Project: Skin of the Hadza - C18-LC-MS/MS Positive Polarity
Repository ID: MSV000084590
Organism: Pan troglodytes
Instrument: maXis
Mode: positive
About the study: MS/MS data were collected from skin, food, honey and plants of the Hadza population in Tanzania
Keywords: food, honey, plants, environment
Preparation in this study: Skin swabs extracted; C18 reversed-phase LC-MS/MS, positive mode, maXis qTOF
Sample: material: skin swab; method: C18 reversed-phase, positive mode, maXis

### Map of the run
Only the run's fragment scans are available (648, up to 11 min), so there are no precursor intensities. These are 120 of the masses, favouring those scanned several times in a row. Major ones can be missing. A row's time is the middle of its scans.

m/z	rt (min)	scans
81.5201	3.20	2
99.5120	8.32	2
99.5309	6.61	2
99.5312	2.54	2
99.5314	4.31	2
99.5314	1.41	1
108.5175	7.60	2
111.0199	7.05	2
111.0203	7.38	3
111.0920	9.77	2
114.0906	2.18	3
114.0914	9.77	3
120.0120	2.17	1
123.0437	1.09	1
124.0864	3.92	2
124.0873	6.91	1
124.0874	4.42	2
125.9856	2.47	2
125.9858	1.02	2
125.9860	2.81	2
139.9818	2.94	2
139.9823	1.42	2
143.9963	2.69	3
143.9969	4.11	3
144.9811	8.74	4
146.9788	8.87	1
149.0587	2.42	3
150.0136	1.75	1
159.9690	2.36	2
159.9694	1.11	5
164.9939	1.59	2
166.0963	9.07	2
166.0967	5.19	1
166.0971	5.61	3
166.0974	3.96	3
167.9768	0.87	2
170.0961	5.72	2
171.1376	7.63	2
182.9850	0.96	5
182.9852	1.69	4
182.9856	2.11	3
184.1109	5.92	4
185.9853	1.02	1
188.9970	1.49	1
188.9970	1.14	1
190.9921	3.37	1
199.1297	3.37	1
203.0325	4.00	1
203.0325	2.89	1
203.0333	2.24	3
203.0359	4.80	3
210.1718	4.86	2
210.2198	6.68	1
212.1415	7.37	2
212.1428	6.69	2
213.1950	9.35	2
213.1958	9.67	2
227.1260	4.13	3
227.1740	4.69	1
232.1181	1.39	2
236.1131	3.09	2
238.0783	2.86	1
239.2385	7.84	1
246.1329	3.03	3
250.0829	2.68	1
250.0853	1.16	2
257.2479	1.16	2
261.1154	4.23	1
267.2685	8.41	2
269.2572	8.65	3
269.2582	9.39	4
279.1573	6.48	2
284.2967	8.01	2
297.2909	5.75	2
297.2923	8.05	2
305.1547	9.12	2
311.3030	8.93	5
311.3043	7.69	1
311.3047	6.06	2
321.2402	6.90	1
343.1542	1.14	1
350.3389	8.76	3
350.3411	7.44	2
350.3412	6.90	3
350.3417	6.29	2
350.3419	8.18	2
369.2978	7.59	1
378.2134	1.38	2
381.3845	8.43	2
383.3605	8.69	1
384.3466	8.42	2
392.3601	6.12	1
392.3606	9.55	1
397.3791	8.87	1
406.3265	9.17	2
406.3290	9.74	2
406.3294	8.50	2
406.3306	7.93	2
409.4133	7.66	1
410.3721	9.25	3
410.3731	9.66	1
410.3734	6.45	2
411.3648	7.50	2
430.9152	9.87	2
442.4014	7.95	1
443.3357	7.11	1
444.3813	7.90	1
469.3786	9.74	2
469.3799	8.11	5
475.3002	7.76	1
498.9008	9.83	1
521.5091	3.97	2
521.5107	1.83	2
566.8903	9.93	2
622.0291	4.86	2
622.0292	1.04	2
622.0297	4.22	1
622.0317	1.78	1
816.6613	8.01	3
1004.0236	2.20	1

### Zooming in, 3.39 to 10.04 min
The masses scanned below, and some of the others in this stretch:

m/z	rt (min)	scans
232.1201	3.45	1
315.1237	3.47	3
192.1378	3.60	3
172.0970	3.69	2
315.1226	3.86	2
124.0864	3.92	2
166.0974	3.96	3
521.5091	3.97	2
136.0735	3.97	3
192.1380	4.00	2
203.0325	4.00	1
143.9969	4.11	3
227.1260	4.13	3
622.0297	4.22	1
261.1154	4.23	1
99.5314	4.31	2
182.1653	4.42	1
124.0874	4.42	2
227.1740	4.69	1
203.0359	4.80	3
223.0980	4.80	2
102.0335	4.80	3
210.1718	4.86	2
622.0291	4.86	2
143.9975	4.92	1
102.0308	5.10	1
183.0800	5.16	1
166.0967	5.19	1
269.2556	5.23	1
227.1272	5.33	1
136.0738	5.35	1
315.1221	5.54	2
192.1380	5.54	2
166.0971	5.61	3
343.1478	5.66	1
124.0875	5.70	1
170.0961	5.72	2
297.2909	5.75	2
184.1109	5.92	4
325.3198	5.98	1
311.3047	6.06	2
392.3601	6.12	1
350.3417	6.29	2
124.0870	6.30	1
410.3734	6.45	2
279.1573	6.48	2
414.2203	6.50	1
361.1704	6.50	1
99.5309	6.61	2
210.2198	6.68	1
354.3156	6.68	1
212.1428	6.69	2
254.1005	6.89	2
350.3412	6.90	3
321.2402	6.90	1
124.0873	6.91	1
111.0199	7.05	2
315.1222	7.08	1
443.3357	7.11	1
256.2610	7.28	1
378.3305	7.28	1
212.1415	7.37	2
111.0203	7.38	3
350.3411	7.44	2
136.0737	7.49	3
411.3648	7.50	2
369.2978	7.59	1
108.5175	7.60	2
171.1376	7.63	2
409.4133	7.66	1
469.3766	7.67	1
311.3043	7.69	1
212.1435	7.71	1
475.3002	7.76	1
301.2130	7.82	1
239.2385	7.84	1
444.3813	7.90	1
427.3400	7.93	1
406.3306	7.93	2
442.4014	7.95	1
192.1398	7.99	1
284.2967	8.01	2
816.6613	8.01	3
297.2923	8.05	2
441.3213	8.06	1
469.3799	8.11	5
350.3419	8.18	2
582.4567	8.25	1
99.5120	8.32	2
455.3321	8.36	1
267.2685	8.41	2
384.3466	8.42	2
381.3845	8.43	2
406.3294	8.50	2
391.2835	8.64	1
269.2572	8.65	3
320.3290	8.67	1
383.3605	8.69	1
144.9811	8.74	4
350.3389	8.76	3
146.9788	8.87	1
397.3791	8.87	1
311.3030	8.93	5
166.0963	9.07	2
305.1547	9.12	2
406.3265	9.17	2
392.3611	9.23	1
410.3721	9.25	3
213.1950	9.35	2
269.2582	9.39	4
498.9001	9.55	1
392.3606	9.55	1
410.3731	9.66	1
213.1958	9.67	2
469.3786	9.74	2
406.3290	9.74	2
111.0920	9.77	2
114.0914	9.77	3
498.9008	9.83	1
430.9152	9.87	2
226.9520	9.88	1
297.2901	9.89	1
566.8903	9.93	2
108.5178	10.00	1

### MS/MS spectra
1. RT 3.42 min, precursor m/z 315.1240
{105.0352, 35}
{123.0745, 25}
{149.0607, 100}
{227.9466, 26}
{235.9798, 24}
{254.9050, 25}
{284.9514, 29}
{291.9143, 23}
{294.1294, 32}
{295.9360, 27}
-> Likely formula C18H18O5 ([M+H]+, ion C18H19O5+). Some main peaks are unassigned, so the spectrum may be mixed.

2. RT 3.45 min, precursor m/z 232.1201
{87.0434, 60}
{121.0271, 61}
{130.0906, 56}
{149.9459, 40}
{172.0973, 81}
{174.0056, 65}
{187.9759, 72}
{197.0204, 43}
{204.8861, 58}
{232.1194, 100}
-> Best ion formula, uncertain: C10H18NO5+. A better scan would help confirm this. Some main peaks are unassigned, so the spectrum may be mixed.

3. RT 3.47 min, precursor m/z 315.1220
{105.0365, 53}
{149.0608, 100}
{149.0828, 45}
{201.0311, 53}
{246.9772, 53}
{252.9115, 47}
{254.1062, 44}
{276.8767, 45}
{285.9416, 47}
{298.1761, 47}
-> Best ion formula, uncertain: C18H19O5+. A better scan would help confirm this. Some main peaks are unassigned, so the spectrum may be mixed.

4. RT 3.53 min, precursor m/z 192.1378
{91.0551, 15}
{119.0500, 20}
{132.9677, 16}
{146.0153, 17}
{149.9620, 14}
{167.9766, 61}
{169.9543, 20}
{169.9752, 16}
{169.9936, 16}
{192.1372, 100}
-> Best ion formula, uncertain: C12H18NO+. A better scan would help confirm this. Some main peaks are unassigned, so the spectrum may be mixed.

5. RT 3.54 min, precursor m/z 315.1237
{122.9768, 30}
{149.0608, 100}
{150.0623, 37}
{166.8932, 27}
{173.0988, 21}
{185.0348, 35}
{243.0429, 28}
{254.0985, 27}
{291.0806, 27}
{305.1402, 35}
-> Best ion formula, uncertain: C18H19O5+. A better scan would help confirm this. Some main peaks are unassigned, so the spectrum may be mixed.

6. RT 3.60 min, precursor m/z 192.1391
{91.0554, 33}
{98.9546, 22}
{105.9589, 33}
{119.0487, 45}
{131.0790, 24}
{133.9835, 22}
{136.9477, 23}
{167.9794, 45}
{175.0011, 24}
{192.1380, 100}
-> Best ion formula, uncertain: C12H18NO+. Some main peaks are unassigned, so the spectrum may be mixed.

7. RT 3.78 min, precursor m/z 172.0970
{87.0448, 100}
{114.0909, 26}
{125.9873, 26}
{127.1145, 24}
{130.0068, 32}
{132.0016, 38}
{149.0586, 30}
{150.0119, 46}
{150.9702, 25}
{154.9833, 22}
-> Likely formula C8H13NO3 ([M+H]+, ion C8H14NO3+). Some main peaks are unassigned, so the spectrum may be mixed.

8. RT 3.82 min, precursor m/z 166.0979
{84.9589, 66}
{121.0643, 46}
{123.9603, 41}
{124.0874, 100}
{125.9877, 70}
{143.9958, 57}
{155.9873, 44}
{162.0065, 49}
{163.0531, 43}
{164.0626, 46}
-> Neutral losses: C2H2O to 124.0874. No confident formula. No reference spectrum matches.

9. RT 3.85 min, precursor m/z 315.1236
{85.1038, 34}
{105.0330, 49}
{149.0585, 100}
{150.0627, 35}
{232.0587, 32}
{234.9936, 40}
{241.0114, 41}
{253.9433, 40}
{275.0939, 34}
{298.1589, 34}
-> Best ion formula, uncertain: C18H19O5+. Some main peaks are unassigned, so the spectrum may be mixed.

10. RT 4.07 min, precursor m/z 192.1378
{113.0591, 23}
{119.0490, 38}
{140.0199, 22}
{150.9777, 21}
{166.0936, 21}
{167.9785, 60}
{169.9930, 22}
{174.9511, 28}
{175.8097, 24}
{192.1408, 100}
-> Best ion formula, uncertain: C12H18NO+. A better scan would help confirm this. Some main peaks are unassigned, so the spectrum may be mixed.

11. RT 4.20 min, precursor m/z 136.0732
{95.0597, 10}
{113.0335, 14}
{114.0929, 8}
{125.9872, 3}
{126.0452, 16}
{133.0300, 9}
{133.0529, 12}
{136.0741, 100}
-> No confident formula. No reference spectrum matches.

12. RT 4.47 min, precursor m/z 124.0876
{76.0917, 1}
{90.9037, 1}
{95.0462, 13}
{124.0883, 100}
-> Best ion formula, uncertain: C6H10N3+.

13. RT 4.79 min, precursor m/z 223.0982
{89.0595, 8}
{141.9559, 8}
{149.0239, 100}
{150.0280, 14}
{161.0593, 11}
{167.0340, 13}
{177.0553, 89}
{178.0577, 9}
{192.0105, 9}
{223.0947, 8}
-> Likely Diethyl phthalate, CCOC(=O)c1ccccc1C(=O)OCC (C12H14O4, [M+H]+). A better scan would help confirm this. (p = 0.89).
Peaks: m/z 89.0595 C4H9O2+ | m/z 149.0239 C8H5O3+ | m/z 161.0593 C10H9O2+ | m/z 167.0340 C8H7O4+ | m/z 177.0553 C10H9O3+ | m/z 223.0947 C12H15O4+ precursor
Candidates for C12H14O4 [M+H]+, with the chance of each: Diethyl phthalate, CCOC(=O)c1ccccc1C(=O)OCC 0.89 | not listed 0.11

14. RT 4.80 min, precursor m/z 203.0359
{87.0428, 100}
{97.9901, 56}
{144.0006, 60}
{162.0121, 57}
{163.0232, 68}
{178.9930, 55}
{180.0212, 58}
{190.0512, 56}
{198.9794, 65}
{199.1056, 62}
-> No confident formula. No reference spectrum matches.

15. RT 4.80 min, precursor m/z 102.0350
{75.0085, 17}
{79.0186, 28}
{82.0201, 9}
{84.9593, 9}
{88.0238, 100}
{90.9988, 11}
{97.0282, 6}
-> No confident formula. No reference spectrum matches.

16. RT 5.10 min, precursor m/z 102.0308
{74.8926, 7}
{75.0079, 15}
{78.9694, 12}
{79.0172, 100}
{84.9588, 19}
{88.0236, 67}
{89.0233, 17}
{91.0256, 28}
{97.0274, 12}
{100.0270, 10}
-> Small ions: 89.0233 C3H5O3+, 75.0079 C2H3O3+. No confident formula. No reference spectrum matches.

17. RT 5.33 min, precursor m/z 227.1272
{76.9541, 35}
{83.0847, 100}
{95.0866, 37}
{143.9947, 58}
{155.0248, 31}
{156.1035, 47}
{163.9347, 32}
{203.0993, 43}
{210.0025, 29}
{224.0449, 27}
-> Small ions: 156.1035 C8H14NO2+, 95.0866 C7H11+, 83.0847 C6H11+. No confident formula. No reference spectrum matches.

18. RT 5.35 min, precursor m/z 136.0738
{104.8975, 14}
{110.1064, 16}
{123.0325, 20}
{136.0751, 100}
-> Best ion formula, uncertain: C6H11NNaO+.

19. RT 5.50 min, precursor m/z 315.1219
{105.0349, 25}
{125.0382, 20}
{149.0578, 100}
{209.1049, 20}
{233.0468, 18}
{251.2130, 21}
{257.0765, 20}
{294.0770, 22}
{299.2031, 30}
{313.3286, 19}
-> Best ion formula, uncertain: C18H19O5+. A better scan would help confirm this. Some main peaks are unassigned, so the spectrum may be mixed.

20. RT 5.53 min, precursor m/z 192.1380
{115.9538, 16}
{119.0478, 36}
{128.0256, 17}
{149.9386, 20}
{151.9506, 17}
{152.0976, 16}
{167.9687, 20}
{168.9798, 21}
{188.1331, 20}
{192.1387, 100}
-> Ion formula C12H18NO+; adduct and structure open. A better scan would help confirm this. Some main peaks are unassigned, so the spectrum may be mixed.

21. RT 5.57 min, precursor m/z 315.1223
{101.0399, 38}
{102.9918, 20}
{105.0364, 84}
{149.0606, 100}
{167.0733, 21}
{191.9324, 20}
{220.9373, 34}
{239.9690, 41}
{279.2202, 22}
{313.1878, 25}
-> Likely Diethylene glycol dibenzoate, O=C(OCCOCCOC(=O)c1ccccc1)c1ccccc1 (C18H18O5, [M+H]+). Some main peaks are unassigned, so the spectrum may be mixed.

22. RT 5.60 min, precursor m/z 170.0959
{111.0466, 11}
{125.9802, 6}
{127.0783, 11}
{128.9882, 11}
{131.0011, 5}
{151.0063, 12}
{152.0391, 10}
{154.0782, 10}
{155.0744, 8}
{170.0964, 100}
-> Best ion formula, uncertain: C12H12N+. A better scan would help confirm this.

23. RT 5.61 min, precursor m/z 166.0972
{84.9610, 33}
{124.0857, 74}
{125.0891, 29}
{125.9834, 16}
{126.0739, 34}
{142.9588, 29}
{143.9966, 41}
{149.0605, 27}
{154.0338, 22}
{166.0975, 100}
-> Best ion formula, uncertain: C8H12N3O+. A better scan would help confirm this. Some main peaks are unassigned, so the spectrum may be mixed.

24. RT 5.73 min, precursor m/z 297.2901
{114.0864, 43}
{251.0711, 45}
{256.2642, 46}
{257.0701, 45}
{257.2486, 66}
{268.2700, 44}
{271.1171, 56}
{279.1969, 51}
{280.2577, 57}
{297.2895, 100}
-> Best ion formula, uncertain: C18H37N2O+. A better scan would help confirm this. Some main peaks are unassigned, so the spectrum may be mixed.

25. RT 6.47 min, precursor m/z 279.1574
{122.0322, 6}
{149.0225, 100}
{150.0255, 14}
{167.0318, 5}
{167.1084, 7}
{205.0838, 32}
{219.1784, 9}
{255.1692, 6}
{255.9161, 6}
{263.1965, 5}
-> Likely formula C16H22O4 ([M+H]+, ion C16H23O4+). A better scan would help confirm this. (p = 0.88).
Peaks: m/z 149.0225 C8H5O3+ | m/z 167.1084 C10H15O2+

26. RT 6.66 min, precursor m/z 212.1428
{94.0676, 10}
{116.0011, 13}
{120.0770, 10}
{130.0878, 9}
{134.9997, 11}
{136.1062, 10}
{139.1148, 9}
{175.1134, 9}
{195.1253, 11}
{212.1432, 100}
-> Ion formula C15H18N+; adduct and structure open. A better scan would help confirm this.

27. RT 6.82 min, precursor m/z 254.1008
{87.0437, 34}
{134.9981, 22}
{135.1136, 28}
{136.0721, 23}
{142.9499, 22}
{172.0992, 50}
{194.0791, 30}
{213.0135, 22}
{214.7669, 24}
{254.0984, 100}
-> Best ion formula, uncertain: C10H17NNaO5+.

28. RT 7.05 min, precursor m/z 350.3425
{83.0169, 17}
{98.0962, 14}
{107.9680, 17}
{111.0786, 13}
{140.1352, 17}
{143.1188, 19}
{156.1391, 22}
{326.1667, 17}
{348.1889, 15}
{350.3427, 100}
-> Best ion formula, uncertain: C23H44NO+. This ion alone may not settle the call.

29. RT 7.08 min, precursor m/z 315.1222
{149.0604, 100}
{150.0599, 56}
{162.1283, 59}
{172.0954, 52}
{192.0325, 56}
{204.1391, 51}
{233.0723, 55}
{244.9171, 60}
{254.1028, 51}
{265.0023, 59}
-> Small ions: 162.1283 C11H16N+. No confident formula. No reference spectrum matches.

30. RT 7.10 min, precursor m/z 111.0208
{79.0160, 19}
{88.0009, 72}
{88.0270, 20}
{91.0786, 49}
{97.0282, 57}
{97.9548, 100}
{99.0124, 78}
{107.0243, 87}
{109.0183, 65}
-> Likely formula C2H7O3P ([M+H]+, ion C2H8O3P+). Some main peaks are unassigned, so the spectrum may be mixed.

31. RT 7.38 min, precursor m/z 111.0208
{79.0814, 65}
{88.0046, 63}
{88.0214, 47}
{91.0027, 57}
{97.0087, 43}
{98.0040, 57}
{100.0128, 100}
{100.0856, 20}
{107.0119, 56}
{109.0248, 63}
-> Likely formula C2H7O3P ([M+H]+, ion C2H8O3P+). Some main peaks are unassigned, so the spectrum may be mixed.

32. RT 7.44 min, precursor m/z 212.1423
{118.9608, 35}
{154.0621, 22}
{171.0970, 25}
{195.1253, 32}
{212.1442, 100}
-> Best ion formula, uncertain: C15H18N+. A better scan would help confirm this.

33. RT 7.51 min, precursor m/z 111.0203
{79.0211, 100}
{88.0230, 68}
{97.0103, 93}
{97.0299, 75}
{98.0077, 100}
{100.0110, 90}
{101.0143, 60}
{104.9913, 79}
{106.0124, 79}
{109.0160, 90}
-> Best ion formula, uncertain: C2H8O3P+. A better scan would help confirm this. Some main peaks are unassigned, so the spectrum may be mixed.

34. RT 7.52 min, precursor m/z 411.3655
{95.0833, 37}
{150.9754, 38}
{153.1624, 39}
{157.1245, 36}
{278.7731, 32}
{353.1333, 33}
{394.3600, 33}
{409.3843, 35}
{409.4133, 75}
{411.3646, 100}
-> No confident formula. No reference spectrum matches.

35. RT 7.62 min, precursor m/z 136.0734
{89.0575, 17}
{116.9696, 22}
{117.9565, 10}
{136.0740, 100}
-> Best ion formula, uncertain: C6H11NNaO+. This ion alone may not settle the call.

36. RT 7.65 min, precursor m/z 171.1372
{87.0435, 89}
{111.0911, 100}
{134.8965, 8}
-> Best ion formula, uncertain: C10H19O2+. A better scan would help confirm this.

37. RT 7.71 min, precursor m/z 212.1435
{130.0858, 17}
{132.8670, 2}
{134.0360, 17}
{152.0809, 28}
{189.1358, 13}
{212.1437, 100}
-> Best ion formula, uncertain: C15H18N+.

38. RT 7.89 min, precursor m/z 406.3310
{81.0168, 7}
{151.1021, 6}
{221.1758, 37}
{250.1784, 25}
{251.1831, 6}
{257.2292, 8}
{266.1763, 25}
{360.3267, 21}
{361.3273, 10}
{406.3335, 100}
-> Best ion formula, uncertain: C25H44NO3+. A better scan would help confirm this.

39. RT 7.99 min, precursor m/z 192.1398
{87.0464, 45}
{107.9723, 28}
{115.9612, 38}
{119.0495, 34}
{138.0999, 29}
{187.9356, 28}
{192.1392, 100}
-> Best ion formula, uncertain: C12H18NO+.

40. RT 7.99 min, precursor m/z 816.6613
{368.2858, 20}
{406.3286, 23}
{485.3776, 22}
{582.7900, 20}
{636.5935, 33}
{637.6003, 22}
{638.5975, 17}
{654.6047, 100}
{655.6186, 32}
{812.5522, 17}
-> A weak lead: HexCer 40:1;O4, C46H89NO10, [M+H]+. (p = 0.58).
Peaks: m/z 636.5935 C40H78NO4+ | m/z 654.6047 C40H80NO5+

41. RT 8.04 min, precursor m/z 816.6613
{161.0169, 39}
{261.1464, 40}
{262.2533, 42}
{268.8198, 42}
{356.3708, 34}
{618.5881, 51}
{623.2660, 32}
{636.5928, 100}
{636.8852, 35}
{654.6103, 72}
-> A weak lead: HexCer 40:1;O4, C46H89NO10, [M+H]+.

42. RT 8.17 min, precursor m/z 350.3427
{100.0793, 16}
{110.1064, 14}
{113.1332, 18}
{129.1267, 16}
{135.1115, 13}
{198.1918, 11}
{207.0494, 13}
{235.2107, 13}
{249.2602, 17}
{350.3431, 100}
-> Best ion formula, uncertain: C23H44NO+.

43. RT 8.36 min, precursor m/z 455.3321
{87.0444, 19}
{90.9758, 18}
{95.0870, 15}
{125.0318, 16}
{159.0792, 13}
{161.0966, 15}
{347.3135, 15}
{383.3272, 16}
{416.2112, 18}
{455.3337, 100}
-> Small ions: 95.0870 C7H11+, 87.0444 C4H7O2+. No confident formula. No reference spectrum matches.

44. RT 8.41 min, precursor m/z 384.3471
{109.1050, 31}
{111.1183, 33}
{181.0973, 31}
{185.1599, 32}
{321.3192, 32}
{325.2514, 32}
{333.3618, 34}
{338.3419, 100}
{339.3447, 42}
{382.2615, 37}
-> Best ion formula, uncertain: C23H46NO3+. Some main peaks are unassigned, so the spectrum may be mixed.

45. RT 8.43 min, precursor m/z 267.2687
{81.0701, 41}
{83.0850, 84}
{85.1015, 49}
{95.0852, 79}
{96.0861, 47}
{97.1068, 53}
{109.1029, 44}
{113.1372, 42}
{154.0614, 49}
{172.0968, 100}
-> Likely formula C18H34O ([M+H]+, ion C18H35O+).

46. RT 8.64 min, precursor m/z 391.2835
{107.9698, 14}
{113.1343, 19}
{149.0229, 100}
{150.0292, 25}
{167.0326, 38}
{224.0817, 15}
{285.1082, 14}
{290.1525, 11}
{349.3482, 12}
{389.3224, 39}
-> Likely formula C24H38O4 ([M+H]+, ion C24H39O4+). Some main peaks are unassigned, so the spectrum may be mixed.

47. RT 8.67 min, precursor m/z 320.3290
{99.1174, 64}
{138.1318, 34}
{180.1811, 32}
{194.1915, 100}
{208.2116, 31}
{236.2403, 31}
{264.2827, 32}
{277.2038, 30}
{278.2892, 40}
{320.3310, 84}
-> Best ion formula, uncertain: C22H42N+. A better scan would help confirm this. Some main peaks are unassigned, so the spectrum may be mixed.

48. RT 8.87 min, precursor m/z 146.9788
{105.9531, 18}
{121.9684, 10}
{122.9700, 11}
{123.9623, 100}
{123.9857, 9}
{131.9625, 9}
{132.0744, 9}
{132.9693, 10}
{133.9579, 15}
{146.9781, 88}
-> Likely inorganic or metal-containing ion. (p = 0.80)

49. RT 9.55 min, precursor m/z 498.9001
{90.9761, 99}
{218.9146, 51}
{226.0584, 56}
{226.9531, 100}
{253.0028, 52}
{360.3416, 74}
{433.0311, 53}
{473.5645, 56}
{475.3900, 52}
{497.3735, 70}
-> No confident formula. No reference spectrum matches.

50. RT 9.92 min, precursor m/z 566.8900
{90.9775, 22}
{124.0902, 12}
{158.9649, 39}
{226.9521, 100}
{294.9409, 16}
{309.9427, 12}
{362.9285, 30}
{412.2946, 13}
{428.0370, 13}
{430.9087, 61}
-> No confident formula. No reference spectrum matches.

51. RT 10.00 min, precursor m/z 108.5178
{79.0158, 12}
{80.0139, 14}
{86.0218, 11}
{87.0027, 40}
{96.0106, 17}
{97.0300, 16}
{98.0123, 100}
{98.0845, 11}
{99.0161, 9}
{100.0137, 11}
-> No confident formula. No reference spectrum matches.

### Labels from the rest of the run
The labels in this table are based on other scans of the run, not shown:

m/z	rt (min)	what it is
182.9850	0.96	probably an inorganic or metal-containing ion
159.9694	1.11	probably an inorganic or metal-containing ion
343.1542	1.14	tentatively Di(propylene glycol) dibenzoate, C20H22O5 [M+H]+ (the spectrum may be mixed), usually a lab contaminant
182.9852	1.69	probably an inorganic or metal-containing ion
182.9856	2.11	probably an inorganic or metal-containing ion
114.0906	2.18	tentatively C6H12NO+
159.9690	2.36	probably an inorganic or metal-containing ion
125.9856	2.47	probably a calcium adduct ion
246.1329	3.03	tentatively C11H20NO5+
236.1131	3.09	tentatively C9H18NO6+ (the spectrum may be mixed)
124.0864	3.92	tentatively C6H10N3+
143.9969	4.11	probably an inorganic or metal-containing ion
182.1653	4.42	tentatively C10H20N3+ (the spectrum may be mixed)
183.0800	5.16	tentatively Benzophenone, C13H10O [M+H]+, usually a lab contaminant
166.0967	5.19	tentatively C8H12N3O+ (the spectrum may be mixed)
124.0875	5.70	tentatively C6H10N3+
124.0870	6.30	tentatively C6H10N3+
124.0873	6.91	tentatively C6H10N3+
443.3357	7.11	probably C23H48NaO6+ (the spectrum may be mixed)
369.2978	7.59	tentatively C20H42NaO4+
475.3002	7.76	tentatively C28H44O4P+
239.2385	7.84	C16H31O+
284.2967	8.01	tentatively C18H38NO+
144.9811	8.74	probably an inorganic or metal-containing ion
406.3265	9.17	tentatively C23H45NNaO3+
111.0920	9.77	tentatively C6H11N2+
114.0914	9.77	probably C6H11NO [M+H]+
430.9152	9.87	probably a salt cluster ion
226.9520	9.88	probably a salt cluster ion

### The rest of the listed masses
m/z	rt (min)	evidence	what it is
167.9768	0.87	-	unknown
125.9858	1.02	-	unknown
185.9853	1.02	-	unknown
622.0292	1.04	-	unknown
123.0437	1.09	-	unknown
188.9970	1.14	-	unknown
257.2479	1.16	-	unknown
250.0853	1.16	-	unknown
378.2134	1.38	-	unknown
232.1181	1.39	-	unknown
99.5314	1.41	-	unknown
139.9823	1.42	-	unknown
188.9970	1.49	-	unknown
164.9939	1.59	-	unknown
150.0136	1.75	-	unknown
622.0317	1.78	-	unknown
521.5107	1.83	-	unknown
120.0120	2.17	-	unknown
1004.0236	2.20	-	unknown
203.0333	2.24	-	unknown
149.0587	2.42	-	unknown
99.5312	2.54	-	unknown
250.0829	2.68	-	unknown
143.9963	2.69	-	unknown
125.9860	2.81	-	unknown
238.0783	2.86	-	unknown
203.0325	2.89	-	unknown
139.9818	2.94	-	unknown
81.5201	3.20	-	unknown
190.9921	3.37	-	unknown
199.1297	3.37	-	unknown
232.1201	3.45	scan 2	tentatively C10H18NO5+ (the spectrum may be mixed)
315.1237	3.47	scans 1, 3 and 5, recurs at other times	probably C18H18O5 [M+H]+ (the spectrum may be mixed) (perhaps background, or a peak's tail)
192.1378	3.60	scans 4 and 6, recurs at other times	tentatively C12H18NO+ (the spectrum may be mixed) (perhaps background, or a peak's tail)
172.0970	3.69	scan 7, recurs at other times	probably C8H13NO3 [M+H]+ (the spectrum may be mixed) (perhaps background, or a peak's tail)
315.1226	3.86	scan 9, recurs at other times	tentatively C18H19O5+ (the spectrum may be mixed) (perhaps background, or a peak's tail)
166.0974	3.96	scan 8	unknown
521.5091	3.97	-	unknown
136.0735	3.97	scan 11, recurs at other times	unknown (perhaps background, or a peak's tail)
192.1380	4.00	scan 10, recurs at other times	tentatively C12H18NO+ (the spectrum may be mixed) (perhaps background, or a peak's tail)
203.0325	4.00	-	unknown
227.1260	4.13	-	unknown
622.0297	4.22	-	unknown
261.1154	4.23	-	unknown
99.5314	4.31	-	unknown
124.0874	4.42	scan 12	tentatively C6H10N3+
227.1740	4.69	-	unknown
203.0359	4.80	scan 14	unknown
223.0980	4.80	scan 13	likely Diethyl phthalate, C12H14O4 [M+H]+, usually a lab contaminant
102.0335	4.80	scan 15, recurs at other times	unknown (perhaps background, or a peak's tail)
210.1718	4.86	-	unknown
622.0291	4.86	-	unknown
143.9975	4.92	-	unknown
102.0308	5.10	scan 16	unknown
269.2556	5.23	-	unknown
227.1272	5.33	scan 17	unknown
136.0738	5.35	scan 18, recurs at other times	tentatively C6H11NNaO+ (perhaps background, or a peak's tail)
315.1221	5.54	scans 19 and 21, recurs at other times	likely Diethylene glycol dibenzoate, C18H18O5 [M+H]+ (the spectrum may be mixed), usually a lab contaminant (perhaps background, or a peak's tail)
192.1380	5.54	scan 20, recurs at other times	probably C12H18NO+ (the spectrum may be mixed) (perhaps background, or a peak's tail)
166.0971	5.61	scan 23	tentatively C8H12N3O+ (the spectrum may be mixed)
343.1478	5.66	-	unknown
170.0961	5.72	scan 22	tentatively C12H12N+
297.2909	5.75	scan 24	tentatively C18H37N2O+ (the spectrum may be mixed)
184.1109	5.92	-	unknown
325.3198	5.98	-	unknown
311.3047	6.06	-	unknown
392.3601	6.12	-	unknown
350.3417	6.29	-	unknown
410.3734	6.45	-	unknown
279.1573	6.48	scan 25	probably C16H22O4 [M+H]+
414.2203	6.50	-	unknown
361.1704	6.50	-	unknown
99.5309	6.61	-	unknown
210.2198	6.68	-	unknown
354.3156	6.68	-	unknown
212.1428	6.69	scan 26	probably C15H18N+
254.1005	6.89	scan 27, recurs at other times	tentatively C10H17NNaO5+ (perhaps background, or a peak's tail)
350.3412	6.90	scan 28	tentatively C23H44NO+
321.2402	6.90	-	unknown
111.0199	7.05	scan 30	probably C2H7O3P [M+H]+ (the spectrum may be mixed)
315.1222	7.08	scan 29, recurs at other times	unknown (perhaps background, or a peak's tail)
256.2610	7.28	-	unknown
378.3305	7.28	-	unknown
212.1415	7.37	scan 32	tentatively C15H18N+
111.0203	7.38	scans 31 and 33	probably C2H7O3P [M+H]+ (the spectrum may be mixed)
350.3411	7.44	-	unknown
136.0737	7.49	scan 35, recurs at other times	tentatively C6H11NNaO+ (perhaps background, or a peak's tail)
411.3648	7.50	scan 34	unknown
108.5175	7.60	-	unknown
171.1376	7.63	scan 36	tentatively C10H19O2+
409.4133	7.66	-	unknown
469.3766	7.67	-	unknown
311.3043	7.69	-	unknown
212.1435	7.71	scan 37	tentatively C15H18N+
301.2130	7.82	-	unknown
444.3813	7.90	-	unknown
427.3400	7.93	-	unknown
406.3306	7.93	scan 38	tentatively C25H44NO3+
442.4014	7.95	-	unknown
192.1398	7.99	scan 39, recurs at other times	tentatively C12H18NO+ (perhaps background, or a peak's tail)
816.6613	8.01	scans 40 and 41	tentatively HexCer 40:1;O4, C46H89NO10 [M+H]+
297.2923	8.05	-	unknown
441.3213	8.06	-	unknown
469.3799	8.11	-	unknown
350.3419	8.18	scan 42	tentatively C23H44NO+
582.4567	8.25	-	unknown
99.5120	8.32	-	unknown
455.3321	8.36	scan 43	unknown
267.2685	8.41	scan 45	probably C18H34O [M+H]+
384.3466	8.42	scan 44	tentatively C23H46NO3+ (the spectrum may be mixed)
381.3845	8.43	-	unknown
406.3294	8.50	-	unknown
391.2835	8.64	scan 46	probably C24H38O4 [M+H]+ (the spectrum may be mixed)
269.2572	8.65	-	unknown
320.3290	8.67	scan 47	tentatively C22H42N+ (the spectrum may be mixed)
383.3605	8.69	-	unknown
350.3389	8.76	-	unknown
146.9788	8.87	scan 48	probably an inorganic or metal-containing ion
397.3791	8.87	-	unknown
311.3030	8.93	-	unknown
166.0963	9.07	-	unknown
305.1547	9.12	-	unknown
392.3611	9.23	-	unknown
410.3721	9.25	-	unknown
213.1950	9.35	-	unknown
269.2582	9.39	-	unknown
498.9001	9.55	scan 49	unknown
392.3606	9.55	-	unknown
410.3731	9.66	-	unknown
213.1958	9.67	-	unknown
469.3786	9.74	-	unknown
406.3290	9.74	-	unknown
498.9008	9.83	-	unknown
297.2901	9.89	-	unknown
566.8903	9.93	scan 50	unknown
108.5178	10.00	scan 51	unknown